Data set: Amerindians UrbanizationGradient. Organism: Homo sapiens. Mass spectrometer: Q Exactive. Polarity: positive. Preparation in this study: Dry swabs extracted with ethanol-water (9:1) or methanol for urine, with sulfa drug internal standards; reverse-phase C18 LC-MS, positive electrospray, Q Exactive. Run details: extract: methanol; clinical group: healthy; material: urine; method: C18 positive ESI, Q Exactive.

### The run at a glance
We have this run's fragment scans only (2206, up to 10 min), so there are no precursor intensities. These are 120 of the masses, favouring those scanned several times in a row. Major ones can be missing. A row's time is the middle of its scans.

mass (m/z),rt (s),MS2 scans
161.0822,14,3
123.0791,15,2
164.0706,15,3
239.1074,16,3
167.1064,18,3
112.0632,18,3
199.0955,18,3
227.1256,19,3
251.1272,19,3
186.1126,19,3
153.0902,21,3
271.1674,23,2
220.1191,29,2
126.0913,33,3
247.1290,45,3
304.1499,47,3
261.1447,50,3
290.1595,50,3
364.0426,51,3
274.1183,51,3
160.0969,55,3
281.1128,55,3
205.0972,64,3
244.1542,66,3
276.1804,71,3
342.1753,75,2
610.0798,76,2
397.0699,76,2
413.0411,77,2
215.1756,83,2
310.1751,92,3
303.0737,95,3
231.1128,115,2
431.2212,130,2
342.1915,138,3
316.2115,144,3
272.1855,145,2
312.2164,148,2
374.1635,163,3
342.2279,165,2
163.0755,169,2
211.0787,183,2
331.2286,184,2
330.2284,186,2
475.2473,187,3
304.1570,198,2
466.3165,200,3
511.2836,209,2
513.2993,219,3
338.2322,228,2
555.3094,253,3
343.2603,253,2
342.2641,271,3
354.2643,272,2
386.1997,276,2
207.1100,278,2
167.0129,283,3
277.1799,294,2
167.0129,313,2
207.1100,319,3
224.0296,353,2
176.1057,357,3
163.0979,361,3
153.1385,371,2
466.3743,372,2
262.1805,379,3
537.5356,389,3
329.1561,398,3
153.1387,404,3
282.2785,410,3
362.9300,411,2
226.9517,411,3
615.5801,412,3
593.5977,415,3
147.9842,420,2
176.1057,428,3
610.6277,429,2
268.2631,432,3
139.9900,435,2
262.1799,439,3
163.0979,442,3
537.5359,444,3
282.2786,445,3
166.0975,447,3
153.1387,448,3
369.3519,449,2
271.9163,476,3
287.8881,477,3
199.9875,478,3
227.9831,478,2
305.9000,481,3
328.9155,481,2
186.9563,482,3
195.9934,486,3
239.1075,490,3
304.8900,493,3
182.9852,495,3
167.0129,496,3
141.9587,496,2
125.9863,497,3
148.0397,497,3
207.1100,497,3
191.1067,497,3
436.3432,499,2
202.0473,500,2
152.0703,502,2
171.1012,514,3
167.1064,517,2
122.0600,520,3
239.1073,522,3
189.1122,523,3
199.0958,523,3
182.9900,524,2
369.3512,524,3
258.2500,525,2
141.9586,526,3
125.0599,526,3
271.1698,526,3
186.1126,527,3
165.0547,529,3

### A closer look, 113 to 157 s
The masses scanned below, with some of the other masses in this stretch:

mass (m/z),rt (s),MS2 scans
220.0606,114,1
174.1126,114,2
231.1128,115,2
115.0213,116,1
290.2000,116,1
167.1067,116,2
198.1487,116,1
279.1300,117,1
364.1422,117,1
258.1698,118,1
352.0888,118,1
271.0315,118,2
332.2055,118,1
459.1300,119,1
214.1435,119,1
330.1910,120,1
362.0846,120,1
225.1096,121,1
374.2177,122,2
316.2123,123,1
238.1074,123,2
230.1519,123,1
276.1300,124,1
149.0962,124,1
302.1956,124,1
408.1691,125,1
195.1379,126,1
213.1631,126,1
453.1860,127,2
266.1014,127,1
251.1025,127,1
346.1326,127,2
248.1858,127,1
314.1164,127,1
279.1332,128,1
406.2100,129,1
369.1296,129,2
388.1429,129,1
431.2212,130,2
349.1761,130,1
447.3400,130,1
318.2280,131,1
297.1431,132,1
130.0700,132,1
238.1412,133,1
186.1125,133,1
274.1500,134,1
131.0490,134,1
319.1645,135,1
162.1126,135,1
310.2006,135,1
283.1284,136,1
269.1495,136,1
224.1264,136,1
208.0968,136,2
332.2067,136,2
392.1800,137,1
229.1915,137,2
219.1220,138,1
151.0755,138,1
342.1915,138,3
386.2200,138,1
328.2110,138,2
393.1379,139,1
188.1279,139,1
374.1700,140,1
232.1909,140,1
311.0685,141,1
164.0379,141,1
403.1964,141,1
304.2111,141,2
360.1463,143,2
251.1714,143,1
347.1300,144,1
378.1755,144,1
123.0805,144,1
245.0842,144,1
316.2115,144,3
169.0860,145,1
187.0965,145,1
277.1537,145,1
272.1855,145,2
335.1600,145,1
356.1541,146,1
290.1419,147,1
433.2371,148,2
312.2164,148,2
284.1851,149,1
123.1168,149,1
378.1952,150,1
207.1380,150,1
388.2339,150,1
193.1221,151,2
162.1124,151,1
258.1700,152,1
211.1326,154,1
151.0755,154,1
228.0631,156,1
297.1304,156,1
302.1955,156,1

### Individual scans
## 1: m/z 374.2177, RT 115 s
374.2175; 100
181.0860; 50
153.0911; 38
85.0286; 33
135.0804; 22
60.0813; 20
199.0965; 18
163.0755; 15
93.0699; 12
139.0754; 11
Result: Best ion formula, uncertain: C18H32NO7+. A better scan would help confirm this.
Peak assignments:
60.0813: C3H10N+
85.0286: C4H5O2+
93.0699: C7H9+
135.0804: C9H11O+
139.0754: C8H11O2+
153.0911: C9H13O2+
163.0755: C10H11O2+
181.0860: C10H13O3+
199.0965: C10H15O4+
374.2175: C18H32NO7+ precursor

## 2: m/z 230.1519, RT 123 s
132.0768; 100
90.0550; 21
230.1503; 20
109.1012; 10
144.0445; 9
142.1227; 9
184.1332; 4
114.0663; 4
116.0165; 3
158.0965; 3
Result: Low-mass fragments fit 109.1012 C8H13+, 90.0550 C3H8NO2+.

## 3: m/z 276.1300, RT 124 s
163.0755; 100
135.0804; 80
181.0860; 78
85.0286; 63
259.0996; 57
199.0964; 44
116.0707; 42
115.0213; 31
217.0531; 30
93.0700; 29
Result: Low-mass fragments fit 116.0707 C5H10NO2+, 93.0700 C7H9+.

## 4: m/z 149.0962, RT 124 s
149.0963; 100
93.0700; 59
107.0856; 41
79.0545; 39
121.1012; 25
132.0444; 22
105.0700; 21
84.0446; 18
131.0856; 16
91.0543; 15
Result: Ion formula C10H13O+; adduct and structure open. May be an in-source fragment.
Peak assignments:
79.0545: C6H7+ (C4H6O lost)
91.0543: C7H7+ (C3H6O lost)
93.0700: C7H9+ (C3H4O lost)
105.0700: C8H9+ (C2H4O lost)
107.0856: C8H11+ (C2H2O lost)
121.1012: C9H13+ (CO lost)
131.0856: C10H11+ (H2O lost)
149.0963: C10H13O+ precursor

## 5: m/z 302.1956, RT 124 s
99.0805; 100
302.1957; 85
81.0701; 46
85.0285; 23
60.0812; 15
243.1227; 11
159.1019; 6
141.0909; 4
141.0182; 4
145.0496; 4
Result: Ion C15H28NO5+, likely [M+H]+ of C15H27NO5; structure open.
Peak assignments:
60.0812: C3H10N+
81.0701: C6H9+
85.0285: C4H5O2+
99.0805: C6H11O+
141.0182: C6H5O4+
141.0909: C8H13O2+
159.1019: C8H15O3+
243.1227: C12H19O5+ (C3H9N lost)
302.1957: C15H28NO5+ precursor
Possible structures for C15H27NO5 [M+H]+ (probability):
12% CC1CCCC(CC(=O)OC(CC(=O)[O-])C[N+](C)(C)C)O1 (in silico)
3% CCC1CCC(CC(=O)OC(CC(=O)[O-])C[N+](C)(C)C)O1 (in silico)
85% not listed

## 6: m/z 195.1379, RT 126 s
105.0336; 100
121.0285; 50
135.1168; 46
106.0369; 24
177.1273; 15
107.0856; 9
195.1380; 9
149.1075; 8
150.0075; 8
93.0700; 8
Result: Ion formula C12H19O2+; adduct and structure open.
Peak assignments:
93.0700: C7H9+
105.0336: C7H5O+
107.0856: C8H11+ (C4H8O2 lost)
135.1168: C10H15+ (C2H4O2 lost)
177.1273: C12H17O+ (H2O lost)
195.1380: C12H19O2+ precursor

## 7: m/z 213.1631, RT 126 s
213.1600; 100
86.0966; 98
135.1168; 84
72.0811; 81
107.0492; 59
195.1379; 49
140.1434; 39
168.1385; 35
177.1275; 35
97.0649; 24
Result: Precursor loses C6H6 to 135.1168. Low-mass fragments fit 135.1168 C10H15+.

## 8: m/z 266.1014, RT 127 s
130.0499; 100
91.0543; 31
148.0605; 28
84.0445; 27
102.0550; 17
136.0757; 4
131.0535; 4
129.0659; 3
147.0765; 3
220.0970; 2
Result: [M+H]+, C13H15NO5, O=C(O)CCC(NC(=O)Cc1ccccc1)C(=O)O, N-Phenylacetylglutamic acid [level 2].
Peak assignments:
84.0445: C4H6NO+
91.0543: C7H7+ benzyl/tropylium
102.0550: C4H8NO2+
130.0499: C5H8NO3+
148.0605: C5H10NO4+ (piece *NC(CCC(=O)O)C(=O)O)
220.0970: C12H14NO3+ (CH2O2 lost)

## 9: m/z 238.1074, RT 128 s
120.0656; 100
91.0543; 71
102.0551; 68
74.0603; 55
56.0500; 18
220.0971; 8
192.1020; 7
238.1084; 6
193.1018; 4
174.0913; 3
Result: Level 2: C12H15NO4 | [M+H]+ | CC(O)C(NC(=O)Cc1ccccc1)C(=O)O.
Peak assignments:
56.0500: C3H6N+
74.0603: C3H8NO+
91.0543: C7H7+ benzyl/tropylium
102.0551: C4H8NO2+
120.0656: C4H10NO3+ (piece *NC(C(=O)O)C(C)O)
174.0913: C11H12NO+ (CH2O2 + H2O lost)
192.1020: C11H14NO2+ (CH2O2 lost)
220.0971: C12H14NO3+ (H2O lost)
238.1084: C12H16NO4+ precursor

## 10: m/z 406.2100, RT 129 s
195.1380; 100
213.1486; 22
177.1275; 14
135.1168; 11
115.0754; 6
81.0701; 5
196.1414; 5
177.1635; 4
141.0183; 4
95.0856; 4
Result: Low-mass fragments fit 135.1168 C10H15+, 81.0701 C6H9+.

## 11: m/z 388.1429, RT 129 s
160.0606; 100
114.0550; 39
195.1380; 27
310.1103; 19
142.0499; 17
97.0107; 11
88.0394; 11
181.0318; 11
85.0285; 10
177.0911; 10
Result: Ion C17H26NO7S+, likely [M+H]+ of C17H25NO7S; structure open.
Peak assignments:
85.0285: C4H5O2+
88.0394: C3H6NO2+
97.0107: C5H5S+
114.0550: C5H8NO2+
142.0499: C6H8NO3+
160.0606: C6H10NO4+
177.0911: C11H13O2+
181.0318: C9H9O2S+
195.1380: C12H19O2+
310.1103: C15H20NO4S+ (C2H6O3 lost)

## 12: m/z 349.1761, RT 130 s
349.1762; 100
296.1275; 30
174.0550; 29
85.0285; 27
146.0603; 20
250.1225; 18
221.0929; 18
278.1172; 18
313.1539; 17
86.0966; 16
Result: Best ion formula, uncertain: C18H25N2O5+.
Peak assignments:
85.0285: C4H5O2+
86.0966: C5H12N+
146.0603: C9H8NO+
174.0550: C10H8NO2+
221.0929: C11H13N2O3+
250.1225: C17H16NO+
278.1172: C18H16NO2+
296.1275: C18H18NO3+ (2 H2O + NH3 lost)
313.1539: C18H21N2O3+ (2 H2O lost)
349.1762: C18H25N2O5+ precursor

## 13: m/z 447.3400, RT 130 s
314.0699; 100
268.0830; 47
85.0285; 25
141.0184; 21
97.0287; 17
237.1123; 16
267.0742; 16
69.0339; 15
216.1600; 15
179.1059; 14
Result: Low-mass fragments fit 97.0287 C5H5O2+, 85.0285 C4H5O2+, 69.0339 C4H5O+.

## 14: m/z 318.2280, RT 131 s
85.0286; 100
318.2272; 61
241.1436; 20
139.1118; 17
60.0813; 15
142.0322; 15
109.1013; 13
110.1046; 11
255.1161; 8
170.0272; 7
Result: [M+H]+ of CAR 9:0;O, C16H31NO5 (rule-based lipid annotation).
Peak assignments:
60.0813: C3H10N+
85.0286: C4H5O2+
109.1013: C8H13+
139.1118: C9H15O+
241.1436: C13H21O4+
318.2272: C16H32NO5+ precursor

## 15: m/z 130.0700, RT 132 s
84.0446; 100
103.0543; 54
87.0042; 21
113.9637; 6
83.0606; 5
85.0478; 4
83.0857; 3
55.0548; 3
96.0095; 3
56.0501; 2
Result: Unassigned.

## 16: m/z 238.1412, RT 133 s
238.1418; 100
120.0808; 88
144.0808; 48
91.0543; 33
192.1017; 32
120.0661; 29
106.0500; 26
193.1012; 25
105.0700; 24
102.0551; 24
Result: Best ion formula, uncertain: C11H21NNaO3+. Another ion of the same compound would help confirm this.
Peak assignments:
91.0543: C7H7+
102.0551: C4H8NO2+
105.0700: C8H9+
106.0500: C3H8NO3+
120.0661: C4H10NO3+
120.0808: C8H10N+
238.1418: C11H21NNaO3+ precursor

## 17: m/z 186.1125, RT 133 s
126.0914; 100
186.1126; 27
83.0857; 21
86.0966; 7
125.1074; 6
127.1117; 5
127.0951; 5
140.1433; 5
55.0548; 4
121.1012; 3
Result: Ion formula C9H16NO3+; adduct and structure open.
Peak assignments:
55.0548: C4H7+
83.0857: C6H11+
86.0966: C5H12N+
126.0914: C7H12NO+ (C2H4O2 lost)
127.1117: C8H15O+ (CHNO2 lost)
186.1126: C9H16NO3+ precursor

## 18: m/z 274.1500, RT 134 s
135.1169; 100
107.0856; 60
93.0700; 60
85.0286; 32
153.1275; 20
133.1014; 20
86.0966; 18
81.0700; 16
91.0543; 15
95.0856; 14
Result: No annotation.

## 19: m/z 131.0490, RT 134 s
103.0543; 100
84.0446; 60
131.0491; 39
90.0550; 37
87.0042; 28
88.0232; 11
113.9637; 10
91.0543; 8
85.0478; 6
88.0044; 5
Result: Ion formula C9H7O+; adduct and structure open.

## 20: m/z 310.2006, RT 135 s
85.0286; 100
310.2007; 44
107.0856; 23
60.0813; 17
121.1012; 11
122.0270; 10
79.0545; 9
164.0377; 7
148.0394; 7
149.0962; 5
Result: Fragments are those of a acylcarnitine. Mass fits CAR 10:3, C17H27NO4, as [M+H]+.
Peak assignments:
60.0813: C3H10N+
79.0545: C6H7+
85.0286: C4H5O2+
107.0856: C8H11+
121.1012: C9H13+
148.0394: C8H6NO2+
149.0962: C10H13O+
310.2007: C17H28NO4+ precursor

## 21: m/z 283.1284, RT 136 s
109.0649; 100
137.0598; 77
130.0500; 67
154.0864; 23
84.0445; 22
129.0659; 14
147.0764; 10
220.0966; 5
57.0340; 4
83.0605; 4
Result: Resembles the [M+H]+ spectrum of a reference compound (CC=CC=CC(=O)NC(CCC(N)=O)C(=O)O, m/z 241.1183); the precursor differs by +C2H2O. 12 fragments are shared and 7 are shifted. Formula C13H18N2O5, [M+H]+. The formula is firmer than the structure.
Peak assignments:
57.0340: C3H5O+
83.0605: C4H7N2+
84.0445: C4H6NO+
109.0649: C7H9O+
129.0659: C5H9N2O2+
130.0500: C5H8NO3+
137.0598: C8H9O2+
147.0764: C5H11N2O3+
154.0864: C8H12NO2+

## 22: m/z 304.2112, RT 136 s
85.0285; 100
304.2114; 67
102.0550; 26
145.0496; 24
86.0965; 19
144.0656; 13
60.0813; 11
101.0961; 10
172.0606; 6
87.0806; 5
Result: acylcarnitine; CAR 8:0;O; C15H29NO5; [M+H]+.
Peak assignments:
60.0813: C3H10N+
85.0285: C4H5O2+
86.0965: C5H12N+
87.0806: C5H11O+
101.0961: C6H13O+
102.0550: C4H8NO2+
144.0656: C6H10NO3+
145.0496: C6H9O4+
304.2114: C15H30NO5+ precursor

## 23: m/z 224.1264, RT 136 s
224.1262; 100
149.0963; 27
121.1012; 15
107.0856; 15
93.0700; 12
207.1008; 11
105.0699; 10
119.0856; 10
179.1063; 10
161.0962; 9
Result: Best ion formula, uncertain: C10H19NNaO3+. Another ion of the same compound would help confirm this.
Peak assignments:
93.0700: C7H9+
105.0699: C8H9+
107.0856: C8H11+
119.0856: C9H11+
121.1012: C9H13+
149.0963: C10H13O+
224.1262: C10H19NNaO3+ precursor

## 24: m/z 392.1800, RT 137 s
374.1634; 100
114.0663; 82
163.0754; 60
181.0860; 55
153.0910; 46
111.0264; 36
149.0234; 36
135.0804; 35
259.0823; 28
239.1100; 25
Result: No annotation.

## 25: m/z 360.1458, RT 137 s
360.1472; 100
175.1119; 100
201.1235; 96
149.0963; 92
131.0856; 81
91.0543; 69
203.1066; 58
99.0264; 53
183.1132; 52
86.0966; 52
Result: Best ion formula, uncertain: C16H26NO6S+. A better scan would help confirm this.
Peak assignments:
86.0966: C5H12N+
91.0543: C7H7+
99.0264: C5H7S+
131.0856: C10H11+
149.0963: C10H13O+
175.1119: C12H15O+
203.1066: C13H15O2+
360.1472: C16H26NO6S+ precursor

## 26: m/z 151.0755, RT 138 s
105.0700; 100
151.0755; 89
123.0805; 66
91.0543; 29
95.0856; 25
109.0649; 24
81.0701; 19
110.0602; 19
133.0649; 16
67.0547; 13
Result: Ion formula C9H11O2+; adduct and structure open. May be an in-source fragment.
Peak assignments:
67.0547: C5H7+ (C4H4O2 lost)
81.0701: C6H9+ (C3H2O2 lost)
91.0543: C7H7+ (C2H4O2 lost)
95.0856: C7H11+ (C2O2 lost)
105.0700: C8H9+ (CH2O2 lost)
109.0649: C7H9O+ (C2H2O lost)
123.0805: C8H11O+ (CO lost)
133.0649: C9H9O+ (H2O lost)
151.0755: C9H11O2+ precursor

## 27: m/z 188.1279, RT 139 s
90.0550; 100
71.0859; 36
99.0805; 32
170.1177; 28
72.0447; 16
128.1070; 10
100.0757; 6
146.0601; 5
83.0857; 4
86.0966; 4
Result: Ion C9H18NO3+, likely [M+H]+ of C9H17NO3; structure open.
Peak assignments:
71.0859: C5H11+
72.0447: C3H6NO+
83.0857: C6H11+
90.0550: C3H8NO2+ (C6H10O lost)
99.0805: C6H11O+ (C3H7NO2 lost)
100.0757: C5H10NO+ (C4H8O2 lost)
128.1070: C7H14NO+ (C2H4O2 lost)
170.1177: C9H16NO2+ (H2O lost)
Possible structures for C9H17NO3 [M+H]+ (probability):
7% 2-(hexanoylamino)propanoic acid, CCCCCC(=O)NC(C)C(=O)O
5% 3-(hexanoylamino)propanoic acid, CCCCCC(=O)NCCC(=O)O (in silico)
88% not listed

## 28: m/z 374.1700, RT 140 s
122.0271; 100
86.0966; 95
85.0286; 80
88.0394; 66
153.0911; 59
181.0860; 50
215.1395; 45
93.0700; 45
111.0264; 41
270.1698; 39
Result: Low-mass fragments fit 93.0700 C7H9+, 88.0394 C3H6NO2+, 86.0966 C5H12N+, 85.0286 C4H5O2+.

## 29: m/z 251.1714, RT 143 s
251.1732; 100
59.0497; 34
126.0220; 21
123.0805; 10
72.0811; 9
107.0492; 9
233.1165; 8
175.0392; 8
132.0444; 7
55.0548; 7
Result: Low-mass fragments fit 72.0811 C4H10N+.

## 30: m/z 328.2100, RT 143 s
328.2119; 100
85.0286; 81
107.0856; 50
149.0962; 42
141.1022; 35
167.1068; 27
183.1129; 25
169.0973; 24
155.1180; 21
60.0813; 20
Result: Level 3: CAR 10:2;O | C17H29NO5 | [M+H]+.
Peak assignments:
60.0813: C3H10N+
85.0286: C4H5O2+
107.0856: C8H11+
149.0962: C10H13O+
167.1068: C10H15O2+
328.2119: C17H30NO5+ precursor

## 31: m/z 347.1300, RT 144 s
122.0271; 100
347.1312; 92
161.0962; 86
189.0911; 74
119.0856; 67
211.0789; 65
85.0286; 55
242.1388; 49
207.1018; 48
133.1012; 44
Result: Low-mass fragments fit 133.1012 C10H13+, 119.0856 C9H11+, 85.0286 C4H5O2+.

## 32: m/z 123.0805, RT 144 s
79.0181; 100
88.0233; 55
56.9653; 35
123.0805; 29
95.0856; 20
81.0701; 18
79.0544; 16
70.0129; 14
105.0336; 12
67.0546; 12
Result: Ion C8H11O+, likely [M+H]+ of C8H10O; structure open.
Peak assignments:
67.0546: C5H7+ (C3H4O lost)
79.0181: C5H3O+ (C3H8 lost)
79.0544: C6H7+ (C2H4O lost)
81.0701: C6H9+ (C2H2O lost)
95.0856: C7H11+ (CO lost)
123.0805: C8H11O+ precursor

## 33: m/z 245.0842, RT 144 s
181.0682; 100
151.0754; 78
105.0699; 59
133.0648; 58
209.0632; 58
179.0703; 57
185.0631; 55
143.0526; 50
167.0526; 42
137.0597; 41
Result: Ion formula C11H17O4S+; adduct and structure open.
Peak assignments:
105.0699: C8H9+
133.0648: C9H9O+
137.0597: C8H9O2+
143.0526: C7H11OS+
151.0754: C9H11O2+ (C2H6O2S lost)
167.0526: C9H11OS+ (C2H6O3 lost)
179.0703: C10H11O3+
181.0682: C10H13OS+ (CH2O2 + H2O lost)
185.0631: C9H13O2S+ (C2H4O2 lost)
209.0632: C11H13O2S+ (2 H2O lost)

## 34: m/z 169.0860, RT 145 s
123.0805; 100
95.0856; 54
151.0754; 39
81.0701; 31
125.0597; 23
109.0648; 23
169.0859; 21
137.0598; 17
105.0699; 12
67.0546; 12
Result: Level 3: related to the [M+H]+ ion of Terrein, CCCC1CC(=O)C(=O)C1=O, with +CH2 (+14.0157 Da). 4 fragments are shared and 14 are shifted. Likely C9H12O3, observed as [M+H]+. The link is tentative.
Peak assignments:
67.0546: C5H7+
81.0701: C6H9+ (C3H4O3 lost)
95.0856: C7H11+ (C2H2O3 lost)
105.0699: C8H9+ (CH2O2 + H2O lost)
109.0648: C7H9O+ (C2H4O2 lost)
123.0805: C8H11O+ (CH2O2 lost)
125.0597: C7H9O2+ (C2H4O lost)
137.0598: C8H9O2+ (CH4O lost)
151.0754: C9H11O2+ (H2O lost)
169.0859: C9H13O3+ precursor

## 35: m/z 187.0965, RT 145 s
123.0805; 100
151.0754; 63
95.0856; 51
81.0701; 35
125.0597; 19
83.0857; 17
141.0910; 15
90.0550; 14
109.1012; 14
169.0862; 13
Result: Ion C9H15O4+, likely [M+H]+ of C9H14O4; structure open.
Peak assignments:
81.0701: C6H9+
83.0857: C6H11+
95.0856: C7H11+ (C2H4O4 lost)
109.1012: C8H13+ (CH2O4 lost)
123.0805: C8H11O+ (CH2O2 + H2O lost)
125.0597: C7H9O2+ (C2H6O2 lost)
141.0910: C8H13O2+ (CH2O2 lost)
151.0754: C9H11O2+ (2 H2O lost)
169.0862: C9H13O3+ (H2O lost)

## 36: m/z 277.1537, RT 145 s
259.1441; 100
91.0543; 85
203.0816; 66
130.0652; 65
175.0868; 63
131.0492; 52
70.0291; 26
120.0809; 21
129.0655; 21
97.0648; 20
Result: Best ion formula, uncertain: C15H21N2O3+.
Peak assignments:
70.0291: C3H4NO+
91.0543: C7H7+
97.0648: C6H9O+
120.0809: C8H10N+
129.0655: C5H9N2O2+
130.0652: C9H8N+
131.0492: C9H7O+
175.0868: C10H11N2O+
203.0816: C11H11N2O2+ (C4H10O lost)
259.1441: C15H19N2O2+ (H2O lost)

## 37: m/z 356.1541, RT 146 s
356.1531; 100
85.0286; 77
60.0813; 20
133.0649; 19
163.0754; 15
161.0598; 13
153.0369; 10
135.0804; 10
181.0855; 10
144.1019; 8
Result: Low-mass fragments fit 85.0286 C4H5O2+, 60.0813 C3H10N+. Tentative formulas, best first: C17H26NO5S+ 0.22.

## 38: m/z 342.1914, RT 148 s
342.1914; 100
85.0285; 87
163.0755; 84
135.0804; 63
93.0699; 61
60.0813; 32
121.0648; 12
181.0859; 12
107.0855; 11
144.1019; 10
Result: Lipid: CAR 10:3;O2 (C17H27NO6, [M+H]+).
Peak assignments:
60.0813: C3H10N+
85.0285: C4H5O2+
93.0699: C7H9+
107.0855: C8H11+
121.0648: C8H9O+
135.0804: C9H11O+
144.1019: C7H14NO2+
163.0755: C10H11O2+
181.0859: C10H13O3+
342.1914: C17H28NO6+ precursor

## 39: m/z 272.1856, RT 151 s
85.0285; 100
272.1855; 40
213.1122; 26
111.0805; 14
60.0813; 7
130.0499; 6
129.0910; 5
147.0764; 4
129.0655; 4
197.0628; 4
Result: [M+H]+ of CAR 7:1, C14H25NO4 (rule-based lipid annotation).
Peak assignments:
60.0813: C3H10N+
85.0285: C4H5O2+
111.0805: C7H11O+
129.0910: C7H13O2+
130.0499: C5H8NO3+
213.1122: C11H17O4+ (C3H9N lost)
272.1855: C14H26NO4+ precursor

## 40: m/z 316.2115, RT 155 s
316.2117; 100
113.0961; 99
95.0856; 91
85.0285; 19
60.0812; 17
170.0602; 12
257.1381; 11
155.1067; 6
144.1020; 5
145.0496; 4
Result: Ion C16H30NO5+, likely [M+H]+ of C16H29NO5; structure open.
Peak assignments:
60.0812: C3H10N+
85.0285: C4H5O2+
95.0856: C7H11+
113.0961: C7H13O+
144.1020: C7H14NO2+
145.0496: C6H9O4+
155.1067: C9H15O2+
257.1381: C13H21O5+ (C3H9N lost)
316.2117: C16H30NO5+ precursor

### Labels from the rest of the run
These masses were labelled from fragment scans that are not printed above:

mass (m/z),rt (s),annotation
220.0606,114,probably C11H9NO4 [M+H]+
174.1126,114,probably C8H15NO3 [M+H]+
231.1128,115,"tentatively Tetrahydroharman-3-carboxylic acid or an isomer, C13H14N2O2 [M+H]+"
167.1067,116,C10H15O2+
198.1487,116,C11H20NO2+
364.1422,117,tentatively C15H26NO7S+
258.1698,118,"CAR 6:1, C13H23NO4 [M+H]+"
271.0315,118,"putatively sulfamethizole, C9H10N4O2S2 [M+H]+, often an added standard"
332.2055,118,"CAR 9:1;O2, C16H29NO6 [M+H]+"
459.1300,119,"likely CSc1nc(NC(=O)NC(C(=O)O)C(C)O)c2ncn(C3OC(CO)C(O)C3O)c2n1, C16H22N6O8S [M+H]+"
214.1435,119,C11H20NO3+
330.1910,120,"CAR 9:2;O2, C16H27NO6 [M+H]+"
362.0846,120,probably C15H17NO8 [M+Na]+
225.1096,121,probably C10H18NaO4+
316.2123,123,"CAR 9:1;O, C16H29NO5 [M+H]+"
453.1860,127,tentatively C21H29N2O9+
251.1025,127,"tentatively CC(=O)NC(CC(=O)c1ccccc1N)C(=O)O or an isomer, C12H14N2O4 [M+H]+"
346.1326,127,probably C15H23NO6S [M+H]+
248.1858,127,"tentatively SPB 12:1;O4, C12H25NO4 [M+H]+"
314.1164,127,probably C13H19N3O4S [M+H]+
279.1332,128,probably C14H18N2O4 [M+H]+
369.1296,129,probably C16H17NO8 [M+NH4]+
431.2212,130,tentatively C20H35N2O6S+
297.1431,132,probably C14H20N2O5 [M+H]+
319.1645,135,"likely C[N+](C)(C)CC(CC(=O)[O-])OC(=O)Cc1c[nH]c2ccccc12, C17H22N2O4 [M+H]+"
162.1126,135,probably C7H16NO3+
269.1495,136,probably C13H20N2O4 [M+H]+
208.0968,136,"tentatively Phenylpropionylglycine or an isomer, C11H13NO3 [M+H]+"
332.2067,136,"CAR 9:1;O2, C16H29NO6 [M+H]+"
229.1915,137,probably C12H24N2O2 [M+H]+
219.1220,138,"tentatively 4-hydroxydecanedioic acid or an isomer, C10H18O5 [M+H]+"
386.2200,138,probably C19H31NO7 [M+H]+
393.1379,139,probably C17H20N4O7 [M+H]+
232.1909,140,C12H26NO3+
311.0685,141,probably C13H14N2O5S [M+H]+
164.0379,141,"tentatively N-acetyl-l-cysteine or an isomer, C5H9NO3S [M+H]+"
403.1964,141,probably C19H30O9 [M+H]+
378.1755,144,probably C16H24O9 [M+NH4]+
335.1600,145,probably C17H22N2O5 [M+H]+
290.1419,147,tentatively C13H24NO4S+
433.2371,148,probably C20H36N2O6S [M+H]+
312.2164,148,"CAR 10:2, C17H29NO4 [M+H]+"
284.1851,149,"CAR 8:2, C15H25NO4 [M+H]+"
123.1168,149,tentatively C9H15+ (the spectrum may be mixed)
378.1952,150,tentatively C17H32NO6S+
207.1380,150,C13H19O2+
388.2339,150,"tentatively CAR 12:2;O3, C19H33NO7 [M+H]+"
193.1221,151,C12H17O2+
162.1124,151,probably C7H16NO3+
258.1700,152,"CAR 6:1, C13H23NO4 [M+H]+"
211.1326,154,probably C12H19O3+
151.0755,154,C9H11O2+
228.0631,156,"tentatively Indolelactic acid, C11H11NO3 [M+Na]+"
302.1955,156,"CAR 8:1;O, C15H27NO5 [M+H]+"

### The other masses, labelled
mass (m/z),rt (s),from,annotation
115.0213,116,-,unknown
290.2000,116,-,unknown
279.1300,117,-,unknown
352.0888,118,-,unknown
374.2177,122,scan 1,tentatively C18H32NO7+
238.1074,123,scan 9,"putatively CC(O)C(NC(=O)Cc1ccccc1)C(=O)O, C12H15NO4 [M+H]+"
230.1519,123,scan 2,unknown
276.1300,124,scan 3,unknown
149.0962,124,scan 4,C10H13O+
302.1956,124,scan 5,probably C15H27NO5 [M+H]+
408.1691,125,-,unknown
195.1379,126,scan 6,C12H19O2+
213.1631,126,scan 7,unknown
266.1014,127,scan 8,"putatively N-Phenylacetylglutamic acid, C13H15NO5 [M+H]+"
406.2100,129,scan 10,unknown
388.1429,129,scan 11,probably C17H25NO7S [M+H]+
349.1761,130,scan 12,tentatively C18H25N2O5+
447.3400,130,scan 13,unknown
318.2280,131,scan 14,"CAR 9:0;O, C16H31NO5 [M+H]+"
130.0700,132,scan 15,unknown
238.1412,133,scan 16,tentatively C11H21NNaO3+
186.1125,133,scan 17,C9H16NO3+
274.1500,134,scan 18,unknown
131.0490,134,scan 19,probably C9H7O+
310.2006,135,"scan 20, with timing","CAR 10:3, C17H27NO4 [M+H]+, though it may just be [M+H-H2O]+ of the molecule that gives 328.2110 (CAR 10:2;O)"
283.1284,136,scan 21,probably C13H18N2O5 [M+H]+
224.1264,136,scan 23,tentatively C10H19NNaO3+
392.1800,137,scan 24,unknown
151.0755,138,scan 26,C9H11O2+
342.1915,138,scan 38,"CAR 10:3;O2, C17H27NO6 [M+H]+"
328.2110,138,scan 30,"CAR 10:2;O, C17H29NO5 [M+H]+"
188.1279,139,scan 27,probably C9H17NO3 [M+H]+
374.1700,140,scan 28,unknown
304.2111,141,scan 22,"CAR 8:0;O, C15H29NO5 [M+H]+"
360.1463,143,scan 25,tentatively C16H26NO6S+
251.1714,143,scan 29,unknown
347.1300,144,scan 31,unknown
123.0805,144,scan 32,probably C8H10O [M+H]+
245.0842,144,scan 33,C11H17O4S+
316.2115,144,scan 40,probably C16H29NO5 [M+H]+
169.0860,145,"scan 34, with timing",probably [M+H-H2O]+ of the molecule that gives 187.0965 (C9H14O4)
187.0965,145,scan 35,probably C9H14O4 [M+H]+
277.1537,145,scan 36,tentatively C15H21N2O3+
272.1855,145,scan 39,"CAR 7:1, C14H25NO4 [M+H]+"
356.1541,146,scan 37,unknown
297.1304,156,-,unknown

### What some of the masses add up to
- At 145 s, 2 masses probably come from one molecule, C9H14O4: 187.0965 [M+H]+ and 169.0860 [M+H-H2O]+.